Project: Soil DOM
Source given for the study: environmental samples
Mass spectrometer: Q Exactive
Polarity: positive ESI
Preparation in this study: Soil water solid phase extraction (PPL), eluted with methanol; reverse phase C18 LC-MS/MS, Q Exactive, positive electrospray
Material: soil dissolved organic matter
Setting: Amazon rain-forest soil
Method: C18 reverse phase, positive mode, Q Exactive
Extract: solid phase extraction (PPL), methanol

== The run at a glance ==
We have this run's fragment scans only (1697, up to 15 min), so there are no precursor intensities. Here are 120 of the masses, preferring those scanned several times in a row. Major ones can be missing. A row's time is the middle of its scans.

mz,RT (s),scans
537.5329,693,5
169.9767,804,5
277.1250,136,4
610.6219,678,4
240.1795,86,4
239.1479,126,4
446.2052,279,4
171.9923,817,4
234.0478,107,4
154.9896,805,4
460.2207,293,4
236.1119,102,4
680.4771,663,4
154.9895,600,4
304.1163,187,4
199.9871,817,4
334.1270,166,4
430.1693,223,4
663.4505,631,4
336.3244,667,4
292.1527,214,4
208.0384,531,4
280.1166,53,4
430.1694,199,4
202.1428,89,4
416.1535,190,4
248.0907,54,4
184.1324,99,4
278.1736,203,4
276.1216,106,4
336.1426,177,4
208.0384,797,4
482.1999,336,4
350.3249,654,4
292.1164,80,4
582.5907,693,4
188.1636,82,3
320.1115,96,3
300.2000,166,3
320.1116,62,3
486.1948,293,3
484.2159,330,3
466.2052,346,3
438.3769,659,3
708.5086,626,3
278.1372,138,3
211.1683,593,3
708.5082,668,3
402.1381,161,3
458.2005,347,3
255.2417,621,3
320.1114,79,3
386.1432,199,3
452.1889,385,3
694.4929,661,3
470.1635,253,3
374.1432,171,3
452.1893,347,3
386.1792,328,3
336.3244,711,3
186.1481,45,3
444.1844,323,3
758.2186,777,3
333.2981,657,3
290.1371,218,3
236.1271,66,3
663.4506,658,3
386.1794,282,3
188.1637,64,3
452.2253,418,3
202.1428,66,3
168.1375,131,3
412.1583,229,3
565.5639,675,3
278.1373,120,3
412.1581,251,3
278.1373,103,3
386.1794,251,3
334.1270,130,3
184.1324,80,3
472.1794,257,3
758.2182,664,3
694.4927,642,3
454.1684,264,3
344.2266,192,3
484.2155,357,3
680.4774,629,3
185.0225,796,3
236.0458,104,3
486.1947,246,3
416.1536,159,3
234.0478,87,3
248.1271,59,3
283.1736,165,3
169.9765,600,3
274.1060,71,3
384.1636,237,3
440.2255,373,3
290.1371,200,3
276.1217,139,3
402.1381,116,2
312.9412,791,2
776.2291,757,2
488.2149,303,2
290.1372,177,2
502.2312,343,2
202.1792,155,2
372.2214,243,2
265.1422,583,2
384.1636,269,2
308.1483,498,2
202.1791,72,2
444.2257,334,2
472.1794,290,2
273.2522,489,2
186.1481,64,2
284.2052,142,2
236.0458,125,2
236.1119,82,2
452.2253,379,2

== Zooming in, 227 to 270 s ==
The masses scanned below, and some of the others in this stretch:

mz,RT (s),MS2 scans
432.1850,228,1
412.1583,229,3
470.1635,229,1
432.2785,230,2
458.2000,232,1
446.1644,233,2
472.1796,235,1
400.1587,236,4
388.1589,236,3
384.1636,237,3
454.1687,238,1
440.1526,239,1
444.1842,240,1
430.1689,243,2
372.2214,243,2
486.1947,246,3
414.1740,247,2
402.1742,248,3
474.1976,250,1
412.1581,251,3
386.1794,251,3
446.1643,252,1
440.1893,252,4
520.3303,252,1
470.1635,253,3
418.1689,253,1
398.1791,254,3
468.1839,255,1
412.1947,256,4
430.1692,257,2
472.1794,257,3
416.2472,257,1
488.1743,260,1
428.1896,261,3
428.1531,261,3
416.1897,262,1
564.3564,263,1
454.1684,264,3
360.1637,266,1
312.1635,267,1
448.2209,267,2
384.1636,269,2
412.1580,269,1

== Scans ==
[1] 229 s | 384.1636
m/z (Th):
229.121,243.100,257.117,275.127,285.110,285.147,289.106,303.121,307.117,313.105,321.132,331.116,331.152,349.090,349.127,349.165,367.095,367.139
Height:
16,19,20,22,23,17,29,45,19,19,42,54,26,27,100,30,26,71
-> Ion C18H26NO8+, likely [M+NH4]+ of C18H22O8; structure open. (p = 0.96).
Peak assignments: 229.121 = C15H17O2+ | 243.100 = C15H15O3+ | 257.117 = C16H17O3+ | 275.127 = C16H19O4+ | 285.110 = C17H17O4+ | 289.106 = C16H17O5+ | 303.121 = C17H19O5+ | 307.117 = C16H19O6+ loss of C2H7NO2 | 321.132 = C17H21O6+ loss of CH5NO2 | 331.116 = C18H19O6+ loss of 2 H2O + NH3 | 349.127 = C18H21O7+ loss of H2O + NH3

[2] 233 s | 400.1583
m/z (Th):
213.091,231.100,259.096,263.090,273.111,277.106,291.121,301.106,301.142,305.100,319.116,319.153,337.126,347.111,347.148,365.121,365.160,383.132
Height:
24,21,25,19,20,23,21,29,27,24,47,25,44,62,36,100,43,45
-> Ion C18H26NO9+, likely [M+NH4]+ of C18H22O9; structure open. (p = 0.96).
Peak assignments: 213.091 = C14H13O2+ | 231.100 = C14H15O3+ | 259.096 = C15H15O4+ | 263.090 = C14H15O5+ | 273.111 = C16H17O4+ | 277.106 = C15H17O5+ | 291.121 = C16H19O5+ | 301.106 = C17H17O5+ | 305.100 = C16H17O6+ | 319.116 = C17H19O6+ | 337.126 = C17H21O7+ loss of CH5NO2 | 347.111 = C18H19O7+ loss of 2 H2O + NH3 | 365.121 = C18H21O8+ loss of H2O + NH3 | 383.132 = C18H23O9+ loss of NH3

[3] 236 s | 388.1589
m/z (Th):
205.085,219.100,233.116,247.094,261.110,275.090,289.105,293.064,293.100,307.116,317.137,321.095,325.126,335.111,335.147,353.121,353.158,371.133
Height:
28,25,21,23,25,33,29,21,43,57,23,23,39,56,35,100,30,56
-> Ion C17H26NO9+, likely [M+NH4]+ of C17H22O9; structure open. (p = 0.95).
Peak assignments: 205.085 = C12H13O3+ | 219.100 = C13H15O3+ | 233.116 = C14H17O3+ | 261.110 = C15H17O4+ | 275.090 = C15H15O5+ | 289.105 = C16H17O5+ | 293.064 = C14H13O7+ | 293.100 = C15H17O6+ | 307.116 = C16H19O6+ | 321.095 = C16H17O7+ | 325.126 = C16H21O7+ loss of CH5NO2 | 335.111 = C17H19O7+ loss of 2 H2O + NH3 | 353.121 = C17H21O8+ loss of H2O + NH3 | 371.133 = C17H23O9+ loss of NH3

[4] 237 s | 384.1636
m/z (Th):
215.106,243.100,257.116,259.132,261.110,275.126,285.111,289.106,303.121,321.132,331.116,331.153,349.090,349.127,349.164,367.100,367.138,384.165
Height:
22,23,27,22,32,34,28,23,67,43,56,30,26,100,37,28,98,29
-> Ion C18H26NO8+, likely [M+NH4]+ of C18H22O8; structure open. (p = 0.96).
Peak assignments: 215.106 = C14H15O2+ | 243.100 = C15H15O3+ | 257.116 = C16H17O3+ | 259.132 = C16H19O3+ | 261.110 = C15H17O4+ | 275.126 = C16H19O4+ | 285.111 = C17H17O4+ | 289.106 = C16H17O5+ | 303.121 = C17H19O5+ | 321.132 = C17H21O6+ loss of CH5NO2 | 331.116 = C18H19O6+ loss of 2 H2O + NH3 | 349.127 = C18H21O7+ loss of H2O + NH3 | 367.138 = C18H23O8+ loss of NH3 | 384.165 = C18H26NO8+ precursor

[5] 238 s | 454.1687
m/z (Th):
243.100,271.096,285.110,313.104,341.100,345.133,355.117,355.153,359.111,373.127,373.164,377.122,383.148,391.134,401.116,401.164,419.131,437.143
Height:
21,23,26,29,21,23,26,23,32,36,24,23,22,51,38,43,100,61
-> Ion C21H28NO10+, likely [M+NH4]+ of C21H24O10; structure open. (p = 0.93).
Peak assignments: 243.100 = C15H15O3+ | 341.100 = C19H17O6+ | 345.133 = C19H21O6+ | 355.117 = C20H19O6+ | 359.111 = C19H19O7+ | 373.127 = C20H21O7+ | 377.122 = C19H21O8+ loss of C2H7NO2 | 419.131 = C21H23O9+ loss of H2O + NH3 | 437.143 = C21H25O10+ loss of NH3

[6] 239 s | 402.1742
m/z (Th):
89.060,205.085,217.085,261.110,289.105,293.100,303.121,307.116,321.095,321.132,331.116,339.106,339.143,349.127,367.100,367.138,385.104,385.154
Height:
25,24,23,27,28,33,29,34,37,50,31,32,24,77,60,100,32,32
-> Ion C18H28NO9+, likely [M+NH4]+ of C18H24O9; structure open. (p = 0.96).
Peak assignments: 89.060 = C4H9O2+ | 205.085 = C12H13O3+ | 217.085 = C13H13O3+ | 261.110 = C15H17O4+ | 289.105 = C16H17O5+ | 293.100 = C15H17O6+ | 303.121 = C17H19O5+ | 307.116 = C16H19O6+ | 321.095 = C16H17O7+ | 321.132 = C17H21O6+ | 331.116 = C18H19O6+ | 339.106 = C16H19O8+ | 339.143 = C17H23O7+ loss of CH5NO2 | 349.127 = C18H21O7+ loss of 2 H2O + NH3 | 367.138 = C18H23O8+ loss of H2O + NH3

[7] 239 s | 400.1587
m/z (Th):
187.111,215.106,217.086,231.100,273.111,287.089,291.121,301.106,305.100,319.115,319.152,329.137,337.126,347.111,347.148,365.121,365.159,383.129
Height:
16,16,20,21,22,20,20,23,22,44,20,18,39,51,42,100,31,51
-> Ion C18H26NO9+, likely [M+NH4]+ of C18H22O9; structure open. (p = 0.97).
Peak assignments: 187.111 = C13H15O+ | 215.106 = C14H15O2+ | 231.100 = C14H15O3+ | 273.111 = C16H17O4+ | 291.121 = C16H19O5+ | 301.106 = C17H17O5+ | 305.100 = C16H17O6+ | 319.115 = C17H19O6+ | 337.126 = C17H21O7+ loss of CH5NO2 | 347.111 = C18H19O7+ loss of 2 H2O + NH3 | 365.121 = C18H21O8+ loss of H2O + NH3

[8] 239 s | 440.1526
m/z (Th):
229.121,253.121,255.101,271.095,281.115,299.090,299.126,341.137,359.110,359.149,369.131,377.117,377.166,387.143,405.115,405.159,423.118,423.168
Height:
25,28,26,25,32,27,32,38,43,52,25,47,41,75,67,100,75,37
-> Neutral losses: H2O + NH3 to 405.115. No confident formula. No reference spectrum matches.

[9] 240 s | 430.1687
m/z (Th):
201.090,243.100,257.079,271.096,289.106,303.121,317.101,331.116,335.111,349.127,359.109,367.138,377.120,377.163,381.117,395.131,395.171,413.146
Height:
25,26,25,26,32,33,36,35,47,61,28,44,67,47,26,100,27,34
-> Ion C19H28NO10+, likely [M+NH4]+ of C19H24O10; structure open. (p = 0.94).
Peak assignments: 201.090 = C13H13O2+ | 271.096 = C16H15O4+ | 289.106 = C16H17O5+ | 303.121 = C17H19O5+ | 317.101 = C17H17O6+ | 331.116 = C18H19O6+ | 335.111 = C17H19O7+ | 349.127 = C18H21O7+ | 367.138 = C18H23O8+ loss of CH5NO2 | 381.117 = C18H21O9+

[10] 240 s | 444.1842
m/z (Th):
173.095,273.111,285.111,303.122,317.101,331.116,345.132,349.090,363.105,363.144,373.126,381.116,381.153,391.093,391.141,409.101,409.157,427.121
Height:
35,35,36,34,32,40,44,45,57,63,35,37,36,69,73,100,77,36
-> Ion C20H30NO10+, likely [M+NH4]+ of C20H26O10; structure open. (p = 0.89).
Peak assignments: 173.095 = C12H13O+ | 285.111 = C17H17O4+ | 303.122 = C17H19O5+ | 317.101 = C17H17O6+ | 331.116 = C18H19O6+ | 345.132 = C19H21O6+ | 349.090 = C17H17O8+ | 363.105 = C18H19O8+ | 373.126 = C20H21O7+ | 381.116 = C18H21O9+ | 381.153 = C19H25O8+ loss of CH5NO2

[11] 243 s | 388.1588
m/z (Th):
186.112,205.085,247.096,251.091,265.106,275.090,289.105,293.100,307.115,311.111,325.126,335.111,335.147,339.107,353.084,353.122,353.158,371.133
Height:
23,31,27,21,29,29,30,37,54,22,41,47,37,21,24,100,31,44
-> The ion is C17H26NO9+. (p = 1.00).
Peak assignments: 186.112 = C9H16NO3+ | 205.085 = C12H13O3+ | 247.096 = C14H15O4+ | 251.091 = C13H15O5+ | 265.106 = C14H17O5+ | 275.090 = C15H15O5+ | 289.105 = C16H17O5+ | 293.100 = C15H17O6+ | 307.115 = C16H19O6+ | 311.111 = C15H19O7+ loss of C2H7NO2 | 325.126 = C16H21O7+ loss of CH5NO2 | 335.111 = C17H19O7+ loss of 2 H2O + NH3 | 339.107 = C16H19O8+ | 353.122 = C17H21O8+ loss of H2O + NH3 | 371.133 = C17H23O9+ loss of NH3

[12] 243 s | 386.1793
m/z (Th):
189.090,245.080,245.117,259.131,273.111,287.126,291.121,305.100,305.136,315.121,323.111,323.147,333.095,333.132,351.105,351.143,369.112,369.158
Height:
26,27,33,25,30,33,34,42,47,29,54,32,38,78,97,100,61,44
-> Ion C18H28NO8+, likely [M+NH4]+ of C18H24O8; structure open. (p = 0.96).
Peak assignments: 189.090 = C12H13O2+ | 245.117 = C15H17O3+ | 259.131 = C16H19O3+ | 273.111 = C16H17O4+ | 287.126 = C17H19O4+ | 291.121 = C16H19O5+ | 305.100 = C16H17O6+ | 305.136 = C17H21O5+ | 315.121 = C18H19O5+ | 323.111 = C16H19O7+ | 323.147 = C17H23O6+ loss of CH5NO2 | 333.132 = C18H21O6+ loss of 2 H2O + NH3 | 351.143 = C18H23O7+ loss of H2O + NH3

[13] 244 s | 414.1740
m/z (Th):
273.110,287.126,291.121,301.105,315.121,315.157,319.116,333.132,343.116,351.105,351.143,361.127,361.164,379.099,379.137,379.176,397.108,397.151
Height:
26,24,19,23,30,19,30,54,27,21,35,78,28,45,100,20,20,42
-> Neutral losses: H2O + NH3 to 379.137. Candidate ion formulas, none certain: C19H28NO9+ 0.83. If right, neutral C19H24O9, [M+NH4]+. Under C19H28NO9+: assigned ions: 379.137 C19H23O8+, 361.127 C19H21O7+, 351.143 C18H23O7+, 351.105 C17H19O8+, 343.116 C19H19O6+, 333.132 C18H21O6+, 319.116 C17H19O6+, 315.121 C18H19O5+, 301.105 C17H17O5+, 291.121 C16H19O5+, 287.126 C17H19O4+, 273.110 C16H17O4+. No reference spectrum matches.

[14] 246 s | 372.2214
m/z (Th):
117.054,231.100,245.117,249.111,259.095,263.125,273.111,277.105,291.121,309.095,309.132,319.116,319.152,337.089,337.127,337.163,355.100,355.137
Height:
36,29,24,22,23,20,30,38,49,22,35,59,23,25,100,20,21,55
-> Ion C15H34NO9+, likely [M+NH4]+ of C15H30O9; structure open. Much of the strong signal is not assigned to this ion.

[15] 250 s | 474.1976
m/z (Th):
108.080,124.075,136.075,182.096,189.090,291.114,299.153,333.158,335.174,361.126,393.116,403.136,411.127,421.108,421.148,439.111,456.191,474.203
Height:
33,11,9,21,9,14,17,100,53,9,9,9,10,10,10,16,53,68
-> By mass alone: 136.075 C8H10NO+, 124.075 C7H10NO+, 108.080 C7H10N+. No confident formula. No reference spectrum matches.

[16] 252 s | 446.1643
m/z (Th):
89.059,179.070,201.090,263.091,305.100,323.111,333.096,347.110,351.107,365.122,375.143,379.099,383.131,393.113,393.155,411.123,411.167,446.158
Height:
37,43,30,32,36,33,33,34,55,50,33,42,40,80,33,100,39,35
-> By mass alone: 89.059 C4H9O2+. No confident formula. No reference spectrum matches.

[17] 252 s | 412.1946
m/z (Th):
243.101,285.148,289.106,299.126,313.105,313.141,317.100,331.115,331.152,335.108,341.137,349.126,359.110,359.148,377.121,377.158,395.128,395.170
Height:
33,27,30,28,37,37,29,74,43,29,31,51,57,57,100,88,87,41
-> Ion C20H30NO8+, likely [M+NH4]+ of C20H26O8; structure open. (p = 0.95).
Peak assignments: 285.148 = C18H21O3+ | 299.126 = C18H19O4+ | 313.141 = C19H21O4+ | 317.100 = C17H17O6+ | 331.115 = C18H19O6+ | 331.152 = C19H23O5+ | 341.137 = C20H21O5+ | 349.126 = C18H21O7+ | 359.148 = C20H23O6+ loss of 2 H2O + NH3 | 377.158 = C20H25O7+ loss of H2O + NH3

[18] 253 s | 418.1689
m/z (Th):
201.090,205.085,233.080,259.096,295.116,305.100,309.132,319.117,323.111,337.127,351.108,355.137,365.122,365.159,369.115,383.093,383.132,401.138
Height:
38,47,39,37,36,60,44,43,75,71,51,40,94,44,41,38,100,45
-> Ion C18H28NO10+, likely [M+NH4]+ of C18H24O10; structure open. (p = 0.89).
Peak assignments: 201.090 = C13H13O2+ | 205.085 = C12H13O3+ | 259.096 = C15H15O4+ | 295.116 = C15H19O6+ | 305.100 = C16H17O6+ | 309.132 = C16H21O6+ | 319.117 = C17H19O6+ | 323.111 = C16H19O7+ | 337.127 = C17H21O7+ | 355.137 = C17H23O8+ loss of CH5NO2 | 365.122 = C18H21O8+ loss of 2 H2O + NH3 | 369.115 = C17H21O9+ | 383.132 = C18H23O9+ loss of H2O + NH3

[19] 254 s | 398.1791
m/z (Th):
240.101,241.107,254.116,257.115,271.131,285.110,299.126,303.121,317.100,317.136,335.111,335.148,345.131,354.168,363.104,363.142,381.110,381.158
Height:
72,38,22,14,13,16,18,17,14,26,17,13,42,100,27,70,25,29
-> The ion is C19H28NO8+.

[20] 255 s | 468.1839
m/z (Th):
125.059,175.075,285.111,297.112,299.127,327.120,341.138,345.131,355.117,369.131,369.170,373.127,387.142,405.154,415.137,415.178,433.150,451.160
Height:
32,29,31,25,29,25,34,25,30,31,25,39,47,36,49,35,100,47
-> Tentative composition C22H30NO10+. (p = 0.81).
Peak assignments: 125.059 = C7H9O2+ | 175.075 = C11H11O2+ | 285.111 = C17H17O4+ | 299.127 = C18H19O4+ | 341.138 = C20H21O5+ | 345.131 = C19H21O6+ | 355.117 = C20H19O6+ | 369.131 = C21H21O6+ | 373.127 = C20H21O7+ | 387.142 = C21H23O7+ | 415.137 = C22H23O8+ loss of 2 H2O + NH3

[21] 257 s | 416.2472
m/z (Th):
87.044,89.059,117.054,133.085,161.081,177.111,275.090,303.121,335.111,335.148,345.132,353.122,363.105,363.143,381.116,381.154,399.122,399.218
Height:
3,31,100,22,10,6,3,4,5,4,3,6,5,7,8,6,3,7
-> [M+NH4]+ of C17H34O10; a weak lead is COC(=O)COCCOCCOCCOCCOCCOCCOCCO or something close to it. (p = 0.52).
Peak assignments: 89.059 = C4H9O2+ | 117.054 = C5H9O3+ | 133.085 = C6H13O3+ | 161.081 = C7H13O4+ | 177.111 = C8H17O4+
Structure candidates for C17H34O10 [M+NH4]+, most likely first: COC(=O)COCCOCCOCCOCCOCCOCCOCCO, p=38% | none of these, p=62%

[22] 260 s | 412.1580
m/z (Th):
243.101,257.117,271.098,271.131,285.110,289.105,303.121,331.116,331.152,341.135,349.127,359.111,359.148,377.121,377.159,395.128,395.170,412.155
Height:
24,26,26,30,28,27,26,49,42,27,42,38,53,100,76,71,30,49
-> Ion C19H26NO9+, likely [M+NH4]+ of C19H22O9; structure open. (p = 0.88).
Peak assignments: 243.101 = C15H15O3+ | 257.117 = C16H17O3+ | 285.110 = C17H17O4+ | 289.105 = C16H17O5+ | 303.121 = C17H19O5+ | 331.116 = C18H19O6+ | 349.127 = C18H21O7+ loss of CH5NO2 | 359.111 = C19H19O7+ loss of 2 H2O + NH3 | 377.121 = C19H21O8+ loss of H2O + NH3 | 412.155 = C19H26NO9+ precursor

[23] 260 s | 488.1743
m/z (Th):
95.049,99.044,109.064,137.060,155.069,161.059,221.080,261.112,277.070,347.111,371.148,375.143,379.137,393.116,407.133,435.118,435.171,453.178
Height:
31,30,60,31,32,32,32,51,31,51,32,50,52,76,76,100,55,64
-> Tentative composition C21H30NO12+. (p = 0.61).
Peak assignments: 95.049 = C6H7O+ | 99.044 = C5H7O2+ | 109.064 = C7H9O+ | 137.060 = C8H9O2+ | 155.069 = C8H11O3+ | 161.059 = C10H9O2+ | 221.080 = C12H13O4+ | 261.112 = C15H17O4+ | 277.070 = C14H13O6+ | 347.111 = C18H19O7+ | 375.143 = C20H23O7+ | 379.137 = C19H23O8+ | 393.116 = C19H21O9+ | 407.133 = C20H23O9+ | 435.171 = C18H29NO11+•

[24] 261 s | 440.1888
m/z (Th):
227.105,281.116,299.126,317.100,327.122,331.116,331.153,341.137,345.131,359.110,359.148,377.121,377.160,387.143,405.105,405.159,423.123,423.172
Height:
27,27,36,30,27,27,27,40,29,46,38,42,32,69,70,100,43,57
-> Ion C21H30NO9+, likely [M+NH4]+ of C21H26O9; structure open. (p = 0.92).
Peak assignments: 227.105 = C15H15O2+ | 281.116 = C18H17O3+ | 299.126 = C18H19O4+ | 327.122 = C19H19O5+ | 331.116 = C18H19O6+ | 331.153 = C19H23O5+ | 341.137 = C20H21O5+ | 345.131 = C19H21O6+ | 359.110 = C19H19O7+ | 359.148 = C20H23O6+ | 377.121 = C19H21O8+ | 387.143 = C21H23O7+ loss of 2 H2O + NH3

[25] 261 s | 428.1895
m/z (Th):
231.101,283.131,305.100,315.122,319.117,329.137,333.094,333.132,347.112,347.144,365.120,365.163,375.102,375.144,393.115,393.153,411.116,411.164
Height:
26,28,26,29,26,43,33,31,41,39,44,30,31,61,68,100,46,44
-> Ion C20H30NO9+, likely [M+NH4]+ of C20H26O9; structure open. (p = 0.94).
Peak assignments: 231.101 = C14H15O3+ | 283.131 = C18H19O3+ | 315.122 = C18H19O5+ | 319.117 = C17H19O6+ | 329.137 = C19H21O5+ | 333.094 = C17H17O7+ | 333.132 = C18H21O6+ | 393.153 = C20H25O8+ loss of H2O + NH3 | 411.164 = C20H27O9+ loss of NH3

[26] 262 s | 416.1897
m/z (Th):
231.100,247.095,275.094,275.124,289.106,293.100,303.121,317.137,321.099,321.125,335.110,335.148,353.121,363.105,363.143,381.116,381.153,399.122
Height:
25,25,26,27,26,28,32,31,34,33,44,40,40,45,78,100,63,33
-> Ion C19H30NO9+, likely [M+NH4]+ of C19H26O9; structure open. (p = 0.96).
Peak assignments: 289.106 = C16H17O5+ | 303.121 = C17H19O5+ | 317.137 = C18H21O5+ | 335.110 = C17H19O7+ | 335.148 = C18H23O6+ | 353.121 = C17H21O8+ | 363.143 = C19H23O7+ loss of 2 H2O + NH3 | 381.153 = C19H25O8+ loss of H2O + NH3

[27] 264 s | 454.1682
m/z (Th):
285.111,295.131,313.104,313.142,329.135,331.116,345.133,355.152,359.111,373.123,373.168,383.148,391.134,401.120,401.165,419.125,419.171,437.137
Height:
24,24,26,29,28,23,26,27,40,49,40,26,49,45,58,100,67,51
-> Tentative composition C21H28NO10+. A better scan would help confirm this. (p = 0.87).
Peak assignments: 285.111 = C17H17O4+ | 295.131 = C19H19O3+ | 313.142 = C19H21O4+ | 331.116 = C18H19O6+ | 345.133 = C19H21O6+ | 359.111 = C19H19O7+ | 401.165 = C18H27NO9+•

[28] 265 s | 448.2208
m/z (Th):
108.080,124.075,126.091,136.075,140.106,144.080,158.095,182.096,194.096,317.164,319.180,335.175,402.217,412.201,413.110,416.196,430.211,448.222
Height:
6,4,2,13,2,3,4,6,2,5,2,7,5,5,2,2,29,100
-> Ion C26H30N3O4+, likely [M+H]+ of C26H29N3O4; structure open. (p = 0.84).
Peak assignments: 108.080 = C7H10N+ | 124.075 = C7H10NO+ | 126.091 = C7H12NO+ | 136.075 = C8H10NO+ | 140.106 = C8H14NO+ | 144.080 = C10H10N+ | 158.095 = C11H12N+ | 182.096 = C13H12N+ | 194.096 = C14H12N+ | 317.164 = C21H21N2O+ | 335.175 = C21H23N2O2+ | 412.201 = C26H26N3O2+ loss of 2 H2O | 416.196 = C25H26N3O3+ loss of CH4O | 430.211 = C26H28N3O3+ loss of H2O | 448.222 = C26H30N3O4+ precursor

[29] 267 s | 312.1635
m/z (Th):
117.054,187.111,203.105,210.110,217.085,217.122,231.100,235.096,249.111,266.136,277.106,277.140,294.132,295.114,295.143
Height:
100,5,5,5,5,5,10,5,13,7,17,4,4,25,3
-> Ion C12H26NO8+, likely [M+NH4]+ of C12H22O8; structure open. (p = 0.87).
Peak assignments: 117.054 = C5H9O3+
Structure candidates for C12H22O8 [M+NH4]+, most likely first: COC(=O)COCCOCCOCCOCC(=O)OC, p=16% | O=C(O)CCOCCOCCOCCOCCC(=O)O, p=6% | none of these, p=78%

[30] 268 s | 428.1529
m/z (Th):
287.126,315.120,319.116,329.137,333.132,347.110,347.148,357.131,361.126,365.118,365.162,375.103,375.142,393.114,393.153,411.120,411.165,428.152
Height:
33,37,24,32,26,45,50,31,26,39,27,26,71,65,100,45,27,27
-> Ion C19H26NO10+, likely [M+NH4]+ of C19H22O10; structure open.

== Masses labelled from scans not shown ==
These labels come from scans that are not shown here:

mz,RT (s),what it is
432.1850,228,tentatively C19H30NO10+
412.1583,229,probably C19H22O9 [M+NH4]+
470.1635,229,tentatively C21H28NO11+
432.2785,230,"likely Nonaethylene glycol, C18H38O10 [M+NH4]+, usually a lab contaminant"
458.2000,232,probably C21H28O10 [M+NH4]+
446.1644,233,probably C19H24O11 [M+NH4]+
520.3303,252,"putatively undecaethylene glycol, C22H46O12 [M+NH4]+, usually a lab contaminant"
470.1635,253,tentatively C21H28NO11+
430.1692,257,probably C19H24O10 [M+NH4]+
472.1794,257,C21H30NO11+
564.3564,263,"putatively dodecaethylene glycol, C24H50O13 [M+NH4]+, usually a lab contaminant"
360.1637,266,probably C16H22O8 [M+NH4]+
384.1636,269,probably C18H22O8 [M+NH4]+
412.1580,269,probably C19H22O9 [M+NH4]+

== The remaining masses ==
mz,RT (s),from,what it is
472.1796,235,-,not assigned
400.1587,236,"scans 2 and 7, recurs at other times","probably C18H22O9 [M+NH4]+ (perhaps background, or a peak's tail)"
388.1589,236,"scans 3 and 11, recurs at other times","probably C17H22O9 [M+NH4]+ (perhaps background, or a peak's tail)"
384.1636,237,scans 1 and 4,probably C18H22O8 [M+NH4]+
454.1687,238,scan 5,probably C21H24O10 [M+NH4]+
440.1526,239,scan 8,not assigned
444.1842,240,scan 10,probably C20H26O10 [M+NH4]+
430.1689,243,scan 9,probably C19H24O10 [M+NH4]+
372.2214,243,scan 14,"probably C15H30O9 [M+NH4]+ (the spectrum may be mixed), in a PEG-type series, so probably a contaminant"
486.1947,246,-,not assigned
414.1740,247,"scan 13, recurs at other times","not assigned (perhaps background, or a peak's tail)"
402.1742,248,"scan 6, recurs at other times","probably C18H24O9 [M+NH4]+ (perhaps background, or a peak's tail)"
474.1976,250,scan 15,not assigned
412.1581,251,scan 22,probably C19H22O9 [M+NH4]+
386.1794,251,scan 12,probably C18H24O8 [M+NH4]+
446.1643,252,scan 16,not assigned
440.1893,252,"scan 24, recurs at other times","probably C21H26O9 [M+NH4]+ (perhaps background, or a peak's tail)"
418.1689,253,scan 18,probably C18H24O10 [M+NH4]+
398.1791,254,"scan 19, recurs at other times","probably C19H28NO8+ (perhaps background, or a peak's tail)"
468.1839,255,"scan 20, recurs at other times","tentatively C22H30NO10+ (perhaps background, or a peak's tail)"
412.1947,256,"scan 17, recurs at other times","probably C20H26O8 [M+NH4]+ (perhaps background, or a peak's tail)"
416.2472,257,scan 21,"tentatively COC(=O)COCCOCCOCCOCCOCCOCCOCCO or an isomer, C17H34O10 [M+NH4]+, usually a lab contaminant"
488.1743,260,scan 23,tentatively C21H30NO12+
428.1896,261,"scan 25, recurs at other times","probably C20H26O9 [M+NH4]+ (perhaps background, or a peak's tail)"
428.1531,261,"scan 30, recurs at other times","probably C19H22O10 [M+NH4]+ (perhaps background, or a peak's tail)"
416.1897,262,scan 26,probably C19H26O9 [M+NH4]+
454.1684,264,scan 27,tentatively C21H28NO10+
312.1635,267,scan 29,probably C12H22O8 [M+NH4]+
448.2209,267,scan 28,probably C26H29N3O4 [M+H]+